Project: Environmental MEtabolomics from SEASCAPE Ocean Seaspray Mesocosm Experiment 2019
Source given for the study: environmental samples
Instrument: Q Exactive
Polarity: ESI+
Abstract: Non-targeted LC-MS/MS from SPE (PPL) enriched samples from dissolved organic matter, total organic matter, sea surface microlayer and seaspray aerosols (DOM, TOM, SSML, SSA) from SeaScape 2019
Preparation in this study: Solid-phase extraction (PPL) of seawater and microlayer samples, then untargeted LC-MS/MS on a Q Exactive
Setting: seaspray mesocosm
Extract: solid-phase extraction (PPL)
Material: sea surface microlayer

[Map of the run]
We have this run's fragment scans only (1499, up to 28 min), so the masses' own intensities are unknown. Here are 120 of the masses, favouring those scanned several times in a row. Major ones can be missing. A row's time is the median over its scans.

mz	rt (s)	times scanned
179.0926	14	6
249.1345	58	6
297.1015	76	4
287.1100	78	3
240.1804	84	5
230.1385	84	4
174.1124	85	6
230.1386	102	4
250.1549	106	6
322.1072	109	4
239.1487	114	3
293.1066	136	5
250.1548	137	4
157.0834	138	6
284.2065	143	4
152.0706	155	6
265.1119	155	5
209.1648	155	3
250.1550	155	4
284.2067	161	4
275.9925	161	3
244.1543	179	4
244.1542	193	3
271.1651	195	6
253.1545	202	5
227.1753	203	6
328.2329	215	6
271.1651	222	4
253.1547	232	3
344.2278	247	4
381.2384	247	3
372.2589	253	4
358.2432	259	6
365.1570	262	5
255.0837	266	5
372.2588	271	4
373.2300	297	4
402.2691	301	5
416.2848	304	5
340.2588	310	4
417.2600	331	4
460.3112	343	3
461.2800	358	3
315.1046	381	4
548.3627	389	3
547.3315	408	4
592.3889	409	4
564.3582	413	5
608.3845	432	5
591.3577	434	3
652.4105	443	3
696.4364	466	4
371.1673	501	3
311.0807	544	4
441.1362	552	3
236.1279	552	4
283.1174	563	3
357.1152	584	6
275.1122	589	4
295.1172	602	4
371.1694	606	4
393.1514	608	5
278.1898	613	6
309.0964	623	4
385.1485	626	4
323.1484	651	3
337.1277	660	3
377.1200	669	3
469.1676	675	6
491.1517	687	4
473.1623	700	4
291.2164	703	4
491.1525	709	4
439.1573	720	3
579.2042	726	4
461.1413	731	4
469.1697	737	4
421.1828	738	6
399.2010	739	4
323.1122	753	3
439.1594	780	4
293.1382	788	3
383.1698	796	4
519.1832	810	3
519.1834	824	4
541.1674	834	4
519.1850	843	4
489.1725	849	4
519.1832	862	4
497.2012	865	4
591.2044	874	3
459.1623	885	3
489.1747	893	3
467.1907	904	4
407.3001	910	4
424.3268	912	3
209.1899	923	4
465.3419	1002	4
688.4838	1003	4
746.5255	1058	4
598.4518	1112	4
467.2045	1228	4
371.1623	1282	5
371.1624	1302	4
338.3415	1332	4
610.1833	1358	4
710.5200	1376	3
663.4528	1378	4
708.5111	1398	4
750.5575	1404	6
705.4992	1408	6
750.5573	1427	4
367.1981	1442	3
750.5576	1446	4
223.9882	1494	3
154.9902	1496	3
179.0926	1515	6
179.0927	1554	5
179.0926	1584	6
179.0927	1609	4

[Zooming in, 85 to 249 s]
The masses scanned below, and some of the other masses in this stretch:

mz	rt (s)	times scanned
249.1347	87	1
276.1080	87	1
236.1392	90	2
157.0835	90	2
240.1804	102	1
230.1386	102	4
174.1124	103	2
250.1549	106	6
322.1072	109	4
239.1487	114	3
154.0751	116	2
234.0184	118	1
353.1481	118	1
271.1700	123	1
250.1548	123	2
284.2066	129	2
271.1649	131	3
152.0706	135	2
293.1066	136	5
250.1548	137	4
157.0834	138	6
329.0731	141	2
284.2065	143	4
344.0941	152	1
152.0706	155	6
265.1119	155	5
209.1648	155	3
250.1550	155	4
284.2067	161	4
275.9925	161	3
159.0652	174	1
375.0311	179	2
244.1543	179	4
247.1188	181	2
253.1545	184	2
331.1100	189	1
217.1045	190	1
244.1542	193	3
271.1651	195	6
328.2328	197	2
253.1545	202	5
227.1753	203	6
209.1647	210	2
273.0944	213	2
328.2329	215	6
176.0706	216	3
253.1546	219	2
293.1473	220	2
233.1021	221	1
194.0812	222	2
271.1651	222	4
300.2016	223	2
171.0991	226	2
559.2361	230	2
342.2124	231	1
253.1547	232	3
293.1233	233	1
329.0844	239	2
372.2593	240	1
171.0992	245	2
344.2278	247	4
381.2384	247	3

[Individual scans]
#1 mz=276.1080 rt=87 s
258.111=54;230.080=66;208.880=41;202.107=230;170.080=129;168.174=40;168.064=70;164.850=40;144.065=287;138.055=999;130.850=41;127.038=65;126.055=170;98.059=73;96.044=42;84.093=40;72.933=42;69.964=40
Likely N-Acetylmuramic Acid, CC(=O)NC1C(O)OC(CO)C(O)C1OC(C)C(=O)O (C11H19NO8, [M+H-H2O]+). Class: Organooxygen compounds.
Ranked candidates: N-Acetylmuramic Acid, CC(=O)NC1C(O)OC(CO)C(O)C1OC(C)C(=O)O as [M+H-H2O]+ (71%); CC(O)=NC1C2OCC(O2)C(O)C1OC(C)C(=O)O as [M+H]+ (13%); none of these (16%)
Fragment ions: 202.107 C9H16NO4+ (loss of C2H2O3); 170.080 C8H12NO3+ (loss of C3H6O4); 144.065 C6H10NO3+ (loss of C5H8O4); 138.055 C7H8NO2+ (loss of C4H10O5); 127.038 C6H7O3+ (loss of C5H11NO4); 126.055 C6H8NO2+ (loss of C5H10O5); 98.059 C5H8NO+ (loss of C6H10O6); 96.044 C5H6NO+ (loss of C6H12O6)

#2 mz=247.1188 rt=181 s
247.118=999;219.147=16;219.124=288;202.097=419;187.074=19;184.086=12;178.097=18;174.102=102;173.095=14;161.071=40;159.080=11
Ion C12H15N4O2+, likely [M+H]+ of C12H14N4O2; structure open.
Fragment ions: 247.118 precursor; 219.124 C11H15N4O+ (loss of CO); 202.097 C11H12N3O+ (loss of CH3NO); 178.097 C9H12N3O+ (loss of C3H3NO); 174.102 C10H12N3+ (loss of C2H3NO2); 161.071 C9H9N2O+ (loss of C3H6N2O)

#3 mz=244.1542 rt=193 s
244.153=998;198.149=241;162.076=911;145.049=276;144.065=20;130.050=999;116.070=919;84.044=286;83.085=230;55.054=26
The ion is C12H22NO4+. Class: Carboxylic acids and derivatives.
Fragment ions: 244.153 precursor; 198.149 C11H20NO2+ (loss of CH2O2); 162.076 C6H12NO4+ (loss of C6H10); 145.049 C6H9O4+ (loss of C6H13N); 130.050 C5H8NO3+ (loss of C7H14O); 116.070 C5H10NO2+ (loss of C7H12O2); 84.044 C4H6NO+ (loss of C8H16O3); 83.085 C6H11+ (loss of C6H11NO4)

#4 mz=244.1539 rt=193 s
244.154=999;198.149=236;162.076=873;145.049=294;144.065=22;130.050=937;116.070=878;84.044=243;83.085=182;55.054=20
The ion is C12H22NO4+. Class: Carboxylic acids and derivatives.
Fragment ions: 244.154 precursor; 198.149 C11H20NO2+ (loss of CH2O2); 162.076 C6H12NO4+ (loss of C6H10); 145.049 C6H9O4+ (loss of C6H13N); 130.050 C5H8NO3+ (loss of C7H14O); 116.070 C5H10NO2+ (loss of C7H12O2); 84.044 C4H6NO+ (loss of C8H16O3); 83.085 C6H11+ (loss of C6H11NO4)

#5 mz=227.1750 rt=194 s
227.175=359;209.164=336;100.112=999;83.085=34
The ion is C12H23N2O2+.
Fragment ions: 227.175 precursor; 209.164 C12H21N2O+ (loss of H2O); 100.112 C6H14N+ (loss of C6H9NO2)

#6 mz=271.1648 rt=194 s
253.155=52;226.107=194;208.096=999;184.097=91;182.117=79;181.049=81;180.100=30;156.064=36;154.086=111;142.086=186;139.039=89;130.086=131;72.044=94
Ion C13H23N2O4+, likely [M+H]+ of C13H22N2O4; structure open.
Fragment ions: 253.155 C13H21N2O3+ (loss of H2O); 226.107 C11H16NO4+ (loss of C2H7N); 208.096 C11H14NO3+; 184.097 C9H14NO3+ (loss of C4H9NO); 182.117 C10H16NO2+ (loss of C3H7NO2); 154.086 C8H12NO2+ (loss of C5H11NO2); 142.086 C7H12NO2+ (loss of C6H11NO2); 139.039 C7H7O3+ (loss of C6H16N2O); 130.086 C6H12NO2+ (loss of C7H11NO2); 72.044 C3H6NO+ (loss of C10H17NO3)

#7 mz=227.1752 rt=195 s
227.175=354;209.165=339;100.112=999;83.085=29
The ion is C12H23N2O2+.
Fragment ions: 227.175 precursor; 209.165 C12H21N2O+ (loss of H2O); 100.112 C6H14N+ (loss of C6H9NO2)

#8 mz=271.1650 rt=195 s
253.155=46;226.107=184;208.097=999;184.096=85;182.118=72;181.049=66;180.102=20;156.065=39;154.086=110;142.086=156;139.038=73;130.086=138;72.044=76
Ion C13H23N2O4+, likely [M+H]+ of C13H22N2O4; structure open.
Fragment ions: 226.107 C11H16NO4+ (loss of C2H7N); 208.097 C11H14NO3+; 184.096 C9H14NO3+ (loss of C4H9NO); 182.118 C10H16NO2+ (loss of C3H7NO2); 154.086 C8H12NO2+ (loss of C5H11NO2); 142.086 C7H12NO2+ (loss of C6H11NO2); 139.038 C7H7O3+ (loss of C6H16N2O); 130.086 C6H12NO2+ (loss of C7H11NO2); 72.044 C3H6NO+ (loss of C10H17NO3)

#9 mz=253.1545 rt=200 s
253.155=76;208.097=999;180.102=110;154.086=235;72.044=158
Ion C13H21N2O3+, likely [M+H]+ of C13H20N2O3; structure open.
Ranked candidates for C13H20N2O3 [M+H]+: COc1ccc(OC(=O)N(C)C)c(CN(C)C)c1 (6%); COc1ccc(CN(C)C)c(OC(=O)N(C)C)c1 (4%); none of these (90%)
Fragment ions: 253.155 precursor; 208.097 C11H14NO3+ (loss of C2H7N); 180.102 C10H14NO2+ (loss of C3H7NO); 154.086 C8H12NO2+ (loss of C5H9NO); 72.044 C3H6NO+ (loss of C10H15NO2)

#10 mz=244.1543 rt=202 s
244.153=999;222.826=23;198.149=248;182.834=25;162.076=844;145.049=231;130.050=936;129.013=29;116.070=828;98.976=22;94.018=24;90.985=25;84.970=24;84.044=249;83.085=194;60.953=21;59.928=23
The ion is C12H22NO4+. Class: Carboxylic acids and derivatives.
Fragment ions: 244.153 precursor; 198.149 C11H20NO2+ (loss of CH2O2); 162.076 C6H12NO4+ (loss of C6H10); 145.049 C6H9O4+ (loss of C6H13N); 130.050 C5H8NO3+ (loss of C7H14O); 116.070 C5H10NO2+ (loss of C7H12O2); 84.044 C4H6NO+ (loss of C8H16O3); 83.085 C6H11+ (loss of C6H11NO4)

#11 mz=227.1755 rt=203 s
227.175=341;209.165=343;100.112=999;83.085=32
The ion is C12H23N2O2+.
Fragment ions: 227.175 precursor; 209.165 C12H21N2O+ (loss of H2O); 100.112 C6H14N+ (loss of C6H9NO2)

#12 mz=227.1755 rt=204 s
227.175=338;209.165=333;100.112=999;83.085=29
The ion is C12H23N2O2+.
Fragment ions: 227.175 precursor; 209.165 C12H21N2O+ (loss of H2O); 100.112 C6H14N+ (loss of C6H9NO2)

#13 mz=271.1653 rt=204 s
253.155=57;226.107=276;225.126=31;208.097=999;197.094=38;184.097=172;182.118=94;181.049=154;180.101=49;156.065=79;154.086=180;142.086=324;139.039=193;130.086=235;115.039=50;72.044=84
The ion is C13H23N2O4+.
Ranked candidates for C13H22N2O4 [M+H]+: 2,4-diacetyl-N,N'-diethylpentanediamide, CCNC(=O)C(CC(C(C)=O)C(=O)NCC)C(C)=O (6%); CN(C)C(=O)CC(=O)CCCC(=O)CC(=O)N(C)C (in silico) (6%); none of these (88%)
Fragment ions: 253.155 C13H21N2O3+ (loss of H2O); 226.107 C11H16NO4+ (loss of C2H7N); 208.097 C11H14NO3+; 184.097 C9H14NO3+ (loss of C4H9NO); 182.118 C10H16NO2+ (loss of C3H7NO2); 180.101 C10H14NO2+ (loss of C3H9NO2); 156.065 C7H10NO3+ (loss of C6H13NO); 154.086 C8H12NO2+ (loss of C5H11NO2); 142.086 C7H12NO2+ (loss of C6H11NO2); 139.039 C7H7O3+ (loss of C6H16N2O); 130.086 C6H12NO2+ (loss of C7H11NO2); 115.039 C5H7O3+ (loss of C8H16N2O); 72.044 C3H6NO+ (loss of C10H17NO3)

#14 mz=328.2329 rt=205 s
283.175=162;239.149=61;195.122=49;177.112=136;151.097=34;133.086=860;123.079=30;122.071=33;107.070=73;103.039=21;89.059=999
Ion C14H34NO7+, likely [M+NH4]+ of C14H30O7; structure open. Class: Organooxygen compounds.
Ranked candidates for C14H30O7 [M+NH4]+: CCOCCOCCOCCOCCOCCOCCO (48%); CCC(O)COCCOCCOCCOCCOCCO (3%); none of these (49%)
Fragment ions: 283.175 C12H27O7+ (loss of C2H7N); 239.149 C10H23O6+ (loss of C4H11NO); 195.122 C8H19O5+ (loss of C6H15NO2); 177.112 C8H17O4+; 133.086 C6H13O3+; 107.070 C4H11O3+; 89.059 C4H9O2+

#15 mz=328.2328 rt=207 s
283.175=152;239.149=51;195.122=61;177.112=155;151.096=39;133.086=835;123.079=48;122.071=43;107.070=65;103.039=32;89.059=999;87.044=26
Ion C14H34NO7+, likely [M+NH4]+ of C14H30O7; structure open. Class: Organooxygen compounds.
Ranked candidates for C14H30O7 [M+NH4]+: CCOCCOCCOCCOCCOCCOCCO (48%); CCC(O)COCCOCCOCCOCCOCCO (3%); none of these (49%)
Fragment ions: 283.175 C12H27O7+ (loss of C2H7N); 239.149 C10H23O6+ (loss of C4H11NO); 195.122 C8H19O5+ (loss of C6H15NO2); 177.112 C8H17O4+; 133.086 C6H13O3+; 107.070 C4H11O3+; 89.059 C4H9O2+

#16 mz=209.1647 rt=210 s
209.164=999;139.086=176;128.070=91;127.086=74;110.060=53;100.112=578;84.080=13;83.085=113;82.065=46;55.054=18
The ion is C12H21N2O+.
Fragment ions: 209.164 precursor; 139.086 C7H11N2O+ (loss of C5H10); 127.086 C6H11N2O+ (loss of C6H10); 110.060 C6H8NO+ (loss of C6H13N); 100.112 C6H14N+ (loss of C6H7NO); 83.085 C6H11+ (loss of C6H10N2O); 82.065 C5H8N+ (loss of C7H13NO)

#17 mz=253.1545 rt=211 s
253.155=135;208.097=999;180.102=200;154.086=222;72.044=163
Ion C13H21N2O3+, likely [M+H]+ of C13H20N2O3; structure open.
Ranked candidates for C13H20N2O3 [M+H]+: COc1ccc(OC(=O)N(C)C)c(CN(C)C)c1 (6%); COc1ccc(CN(C)C)c(OC(=O)N(C)C)c1 (4%); none of these (90%)
Fragment ions: 253.155 precursor; 208.097 C11H14NO3+ (loss of C2H7N); 180.102 C10H14NO2+ (loss of C3H7NO); 154.086 C8H12NO2+ (loss of C5H9NO); 72.044 C3H6NO+ (loss of C10H15NO2)

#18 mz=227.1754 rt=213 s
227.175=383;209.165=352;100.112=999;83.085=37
The ion is C12H23N2O2+.
Fragment ions: 227.175 precursor; 209.165 C12H21N2O+ (loss of H2O); 100.112 C6H14N+ (loss of C6H9NO2)

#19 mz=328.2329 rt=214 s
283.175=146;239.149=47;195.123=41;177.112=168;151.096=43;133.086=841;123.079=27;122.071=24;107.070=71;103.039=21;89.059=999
Ion C14H34NO7+, likely [M+NH4]+ of C14H30O7; structure open. Class: Organooxygen compounds.
Ranked candidates for C14H30O7 [M+NH4]+: CCOCCOCCOCCOCCOCCOCCO (48%); CCC(O)COCCOCCOCCOCCOCCO (3%); none of these (49%)
Fragment ions: 283.175 C12H27O7+ (loss of C2H7N); 239.149 C10H23O6+ (loss of C4H11NO); 195.123 C8H19O5+ (loss of C6H15NO2); 177.112 C8H17O4+; 151.096 C6H15O4+ (loss of C8H19NO3); 133.086 C6H13O3+; 107.070 C4H11O3+; 89.059 C4H9O2+

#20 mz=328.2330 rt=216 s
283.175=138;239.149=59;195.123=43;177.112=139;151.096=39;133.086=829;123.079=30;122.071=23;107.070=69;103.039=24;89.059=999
Ion C14H34NO7+, likely [M+NH4]+ of C14H30O7; structure open. Class: Organooxygen compounds.
Ranked candidates for C14H30O7 [M+NH4]+: CCOCCOCCOCCOCCOCCOCCO (48%); CCC(O)COCCOCCOCCOCCOCCO (3%); none of these (49%)
Fragment ions: 283.175 C12H27O7+ (loss of C2H7N); 239.149 C10H23O6+ (loss of C4H11NO); 195.123 C8H19O5+ (loss of C6H15NO2); 177.112 C8H17O4+; 133.086 C6H13O3+; 107.070 C4H11O3+; 89.059 C4H9O2+

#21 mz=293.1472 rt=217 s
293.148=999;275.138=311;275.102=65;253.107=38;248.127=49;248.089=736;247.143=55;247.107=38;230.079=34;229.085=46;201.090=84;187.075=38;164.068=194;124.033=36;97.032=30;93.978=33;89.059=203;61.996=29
The ion is C13H22N2NaO4+. Another ion of the same compound would help confirm this.
Fragment ions: 293.148 precursor; 248.089 C11H15NNaO4+ (loss of C2H7N); 187.075 C12H11O2+; 164.068 C7H11NNaO2+ (loss of C6H11NO2); 89.059 C4H9O2+

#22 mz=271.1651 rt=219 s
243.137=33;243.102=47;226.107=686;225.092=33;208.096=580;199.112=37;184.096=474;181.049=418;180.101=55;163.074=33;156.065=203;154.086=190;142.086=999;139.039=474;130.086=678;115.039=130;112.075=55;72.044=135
The ion is C13H23N2O4+.
Ranked candidates for C13H22N2O4 [M+H]+: 2,4-diacetyl-N,N'-diethylpentanediamide, CCNC(=O)C(CC(C(C)=O)C(=O)NCC)C(C)=O (6%); CN(C)C(=O)CC(=O)CCCC(=O)CC(=O)N(C)C (in silico) (6%); none of these (88%)
Fragment ions: 226.107 C11H16NO4+ (loss of C2H7N); 208.096 C11H14NO3+; 184.096 C9H14NO3+ (loss of C4H9NO); 180.101 C10H14NO2+ (loss of C3H9NO2); 156.065 C7H10NO3+ (loss of C6H13NO); 154.086 C8H12NO2+ (loss of C5H11NO2); 142.086 C7H12NO2+ (loss of C6H11NO2); 139.039 C7H7O3+ (loss of C6H16N2O); 130.086 C6H12NO2+ (loss of C7H11NO2); 115.039 C5H7O3+ (loss of C8H16N2O); 112.075 C6H10NO+ (loss of C7H13NO3); 72.044 C3H6NO+ (loss of C10H17NO3)

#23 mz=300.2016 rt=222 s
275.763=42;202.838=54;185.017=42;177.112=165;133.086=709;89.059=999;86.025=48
Best structure, with high confidence: Hexaethylene glycol, OCCOCCOCCOCCOCCOCCO (C12H26O7, [M+NH4]+). Class: Organooxygen compounds.
Ranked candidates for C12H26O7 [M+NH4]+: Hexaethylene glycol, OCCOCCOCCOCCOCCOCCO (91%); none of these (9%)
Fragment ions: 133.086 C6H13O3+; 89.059 C4H9O2+

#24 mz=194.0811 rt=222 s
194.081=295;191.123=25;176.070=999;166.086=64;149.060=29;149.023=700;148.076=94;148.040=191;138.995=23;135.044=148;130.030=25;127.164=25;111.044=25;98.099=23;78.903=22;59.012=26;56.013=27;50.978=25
Ion C10H12NO3+, likely [M+H]+ of C10H11NO3; structure open.
Ranked candidates for C10H11NO3 [M+H]+: 2-(dimethylcarbamoyl)benzoic acid, CN(C)C(=O)c1ccccc1C(=O)O (10%); 2-(ethylcarbamoyl)benzoic acid, CCNC(=O)c1ccccc1C(=O)O (in silico) (7%); none of these (83%)
Fragment ions: 194.081 precursor; 176.070 C10H10NO2+ (loss of H2O); 166.086 C9H12NO2+ (loss of CO); 149.023 C8H5O3+ (loss of C2H7N); 148.076 C9H10NO+ (loss of CH2O2); 148.040 C8H6NO2+ (loss of C2H6O); 135.044 C8H7O2+ (loss of C2H5NO)

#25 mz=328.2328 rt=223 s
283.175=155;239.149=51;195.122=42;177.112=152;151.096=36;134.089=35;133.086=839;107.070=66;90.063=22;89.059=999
Ion C14H34NO7+, likely [M+NH4]+ of C14H30O7; structure open. Class: Organooxygen compounds.
Ranked candidates for C14H30O7 [M+NH4]+: CCOCCOCCOCCOCCOCCOCCO (48%); CCC(O)COCCOCCOCCOCCOCCO (3%); none of these (49%)
Fragment ions: 283.175 C12H27O7+ (loss of C2H7N); 239.149 C10H23O6+ (loss of C4H11NO); 195.122 C8H19O5+ (loss of C6H15NO2); 177.112 C8H17O4+; 133.086 C6H13O3+; 107.070 C4H11O3+; 89.059 C4H9O2+

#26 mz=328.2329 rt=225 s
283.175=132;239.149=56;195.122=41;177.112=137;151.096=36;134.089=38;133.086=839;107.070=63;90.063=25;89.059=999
Ion C14H34NO7+, likely [M+NH4]+ of C14H30O7; structure open. Class: Organooxygen compounds.
Ranked candidates for C14H30O7 [M+NH4]+: CCOCCOCCOCCOCCOCCOCCO (48%); CCC(O)COCCOCCOCCOCCOCCO (3%); none of these (49%)
Fragment ions: 283.175 C12H27O7+ (loss of C2H7N); 239.149 C10H23O6+ (loss of C4H11NO); 195.122 C8H19O5+ (loss of C6H15NO2); 177.112 C8H17O4+; 133.086 C6H13O3+; 107.070 C4H11O3+; 89.059 C4H9O2+

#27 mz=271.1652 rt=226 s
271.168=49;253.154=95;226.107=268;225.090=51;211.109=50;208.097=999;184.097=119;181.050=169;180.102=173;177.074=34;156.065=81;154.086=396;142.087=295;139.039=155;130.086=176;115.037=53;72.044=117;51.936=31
The ion is C13H23N2O4+.
Ranked candidates for C13H22N2O4 [M+H]+: 2,4-diacetyl-N,N'-diethylpentanediamide, CCNC(=O)C(CC(C(C)=O)C(=O)NCC)C(C)=O (6%); CN(C)C(=O)CC(=O)CCCC(=O)CC(=O)N(C)C (in silico) (6%); none of these (88%)
Fragment ions: 253.154 C13H21N2O3+ (loss of H2O); 226.107 C11H16NO4+ (loss of C2H7N); 208.097 C11H14NO3+; 184.097 C9H14NO3+ (loss of C4H9NO); 180.102 C10H14NO2+ (loss of C3H9NO2); 156.065 C7H10NO3+ (loss of C6H13NO); 154.086 C8H12NO2+ (loss of C5H11NO2); 142.087 C7H12NO2+ (loss of C6H11NO2); 139.039 C7H7O3+ (loss of C6H16N2O); 130.086 C6H12NO2+ (loss of C7H11NO2); 72.044 C3H6NO+ (loss of C10H17NO3)

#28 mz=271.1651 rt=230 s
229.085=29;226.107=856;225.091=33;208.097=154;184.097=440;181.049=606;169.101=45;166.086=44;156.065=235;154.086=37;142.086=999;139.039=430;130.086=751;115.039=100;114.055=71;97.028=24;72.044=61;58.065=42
The ion is C13H23N2O4+.
Ranked candidates for C13H22N2O4 [M+H]+: 2,4-diacetyl-N,N'-diethylpentanediamide, CCNC(=O)C(CC(C(C)=O)C(=O)NCC)C(C)=O (6%); CN(C)C(=O)CC(=O)CCCC(=O)CC(=O)N(C)C (in silico) (6%); none of these (88%)
Fragment ions: 226.107 C11H16NO4+ (loss of C2H7N); 208.097 C11H14NO3+; 184.097 C9H14NO3+ (loss of C4H9NO); 166.086 C9H12NO2+ (loss of C4H11NO2); 156.065 C7H10NO3+ (loss of C6H13NO); 142.086 C7H12NO2+ (loss of C6H11NO2); 139.039 C7H7O3+ (loss of C6H16N2O); 130.086 C6H12NO2+ (loss of C7H11NO2); 115.039 C5H7O3+ (loss of C8H16N2O); 114.055 C5H8NO2+ (loss of C8H15NO2); 72.044 C3H6NO+ (loss of C10H17NO3); 58.065 C3H8N+

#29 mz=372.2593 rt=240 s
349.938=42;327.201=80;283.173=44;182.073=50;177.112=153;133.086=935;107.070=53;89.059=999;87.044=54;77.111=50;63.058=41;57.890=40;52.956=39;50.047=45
Ion C16H38NO8+, likely [M+NH4]+ of C16H34O8; structure open. Class: Organooxygen compounds.
Fragment ions: 327.201 C14H31O8+ (loss of C2H7N); 177.112 C8H17O4+; 133.086 C6H13O3+; 107.070 C4H11O3+; 89.059 C4H9O2+; 87.044 C4H7O2+

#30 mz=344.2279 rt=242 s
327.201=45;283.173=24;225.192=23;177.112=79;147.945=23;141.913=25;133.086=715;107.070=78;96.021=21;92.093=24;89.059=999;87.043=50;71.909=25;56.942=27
Best structure, with high confidence: heptaethylene glycol, OCCOCCOCCOCCOCCOCCOCCO (C14H30O8, [M+NH4]+). Class: Organooxygen compounds.
Ranked candidates for C14H30O8 [M+NH4]+: heptaethylene glycol, OCCOCCOCCOCCOCCOCCOCCO (95%); none of these (5%)
Fragment ions: 327.201 C14H31O8+ (loss of NH3); 177.112 C8H17O4+; 133.086 C6H13O3+; 107.070 C4H11O3+; 89.059 C4H9O2+; 87.043 C4H7O2+

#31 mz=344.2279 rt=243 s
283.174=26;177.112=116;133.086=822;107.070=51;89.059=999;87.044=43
Best structure, with high confidence: heptaethylene glycol, OCCOCCOCCOCCOCCOCCOCCO (C14H30O8, [M+NH4]+). Class: Organooxygen compounds.
Ranked candidates for C14H30O8 [M+NH4]+: heptaethylene glycol, OCCOCCOCCOCCOCCOCCOCCO (94%); none of these (6%)
Fragment ions: 177.112 C8H17O4+; 133.086 C6H13O3+; 107.070 C4H11O3+; 89.059 C4H9O2+; 87.044 C4H7O2+

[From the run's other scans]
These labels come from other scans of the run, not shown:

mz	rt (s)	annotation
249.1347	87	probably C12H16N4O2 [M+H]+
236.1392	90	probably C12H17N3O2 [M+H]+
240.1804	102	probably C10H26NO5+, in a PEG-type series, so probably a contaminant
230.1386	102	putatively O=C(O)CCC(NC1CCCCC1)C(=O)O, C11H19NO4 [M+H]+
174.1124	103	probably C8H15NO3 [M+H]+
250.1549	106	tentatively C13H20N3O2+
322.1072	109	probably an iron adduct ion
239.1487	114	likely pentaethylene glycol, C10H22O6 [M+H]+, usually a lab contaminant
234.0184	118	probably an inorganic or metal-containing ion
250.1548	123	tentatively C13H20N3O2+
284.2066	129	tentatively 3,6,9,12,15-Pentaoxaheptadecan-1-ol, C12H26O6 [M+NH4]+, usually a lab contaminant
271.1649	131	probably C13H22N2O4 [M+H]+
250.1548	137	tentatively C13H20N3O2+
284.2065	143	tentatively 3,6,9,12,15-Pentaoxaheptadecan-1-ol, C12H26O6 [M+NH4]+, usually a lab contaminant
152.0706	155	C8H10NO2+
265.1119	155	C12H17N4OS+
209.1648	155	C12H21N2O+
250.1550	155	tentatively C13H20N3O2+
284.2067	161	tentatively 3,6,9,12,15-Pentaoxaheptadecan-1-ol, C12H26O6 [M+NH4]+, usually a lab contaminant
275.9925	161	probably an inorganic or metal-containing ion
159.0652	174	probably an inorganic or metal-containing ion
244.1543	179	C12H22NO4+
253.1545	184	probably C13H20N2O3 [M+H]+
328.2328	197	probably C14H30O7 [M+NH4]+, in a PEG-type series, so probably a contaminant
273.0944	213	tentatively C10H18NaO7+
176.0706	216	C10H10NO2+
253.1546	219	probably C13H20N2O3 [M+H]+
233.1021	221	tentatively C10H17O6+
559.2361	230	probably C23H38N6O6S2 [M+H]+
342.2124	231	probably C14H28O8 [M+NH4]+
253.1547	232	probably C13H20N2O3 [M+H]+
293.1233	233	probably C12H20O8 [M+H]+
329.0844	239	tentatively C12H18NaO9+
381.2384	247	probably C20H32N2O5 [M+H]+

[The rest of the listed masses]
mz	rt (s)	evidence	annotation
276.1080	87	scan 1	likely N-Acetylmuramic Acid, C11H19NO8 [M+H-H2O]+
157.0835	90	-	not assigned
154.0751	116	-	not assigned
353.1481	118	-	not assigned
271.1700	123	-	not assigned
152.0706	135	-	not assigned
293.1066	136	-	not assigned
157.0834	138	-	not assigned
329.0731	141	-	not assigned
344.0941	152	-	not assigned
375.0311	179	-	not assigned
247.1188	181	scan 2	probably C12H14N4O2 [M+H]+
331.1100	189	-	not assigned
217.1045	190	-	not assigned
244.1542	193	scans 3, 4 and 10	C12H22NO4+
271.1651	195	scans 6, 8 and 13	probably C13H22N2O4 [M+H]+
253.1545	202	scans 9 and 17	probably C13H20N2O3 [M+H]+
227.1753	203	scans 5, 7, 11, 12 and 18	C12H23N2O2+
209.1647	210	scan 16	C12H21N2O+
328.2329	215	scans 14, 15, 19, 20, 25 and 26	probably C14H30O7 [M+NH4]+, in a PEG-type series, so probably a contaminant
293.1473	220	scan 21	probably C13H22N2NaO4+
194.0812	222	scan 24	probably C10H11NO3 [M+H]+
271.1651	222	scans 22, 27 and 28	C13H23N2O4+
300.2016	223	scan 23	Hexaethylene glycol, C12H26O7 [M+NH4]+, usually a lab contaminant
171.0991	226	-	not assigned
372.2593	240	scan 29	probably C16H34O8 [M+NH4]+, in a PEG-type series, so probably a contaminant
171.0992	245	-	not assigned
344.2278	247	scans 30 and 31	heptaethylene glycol, C14H30O8 [M+NH4]+, usually a lab contaminant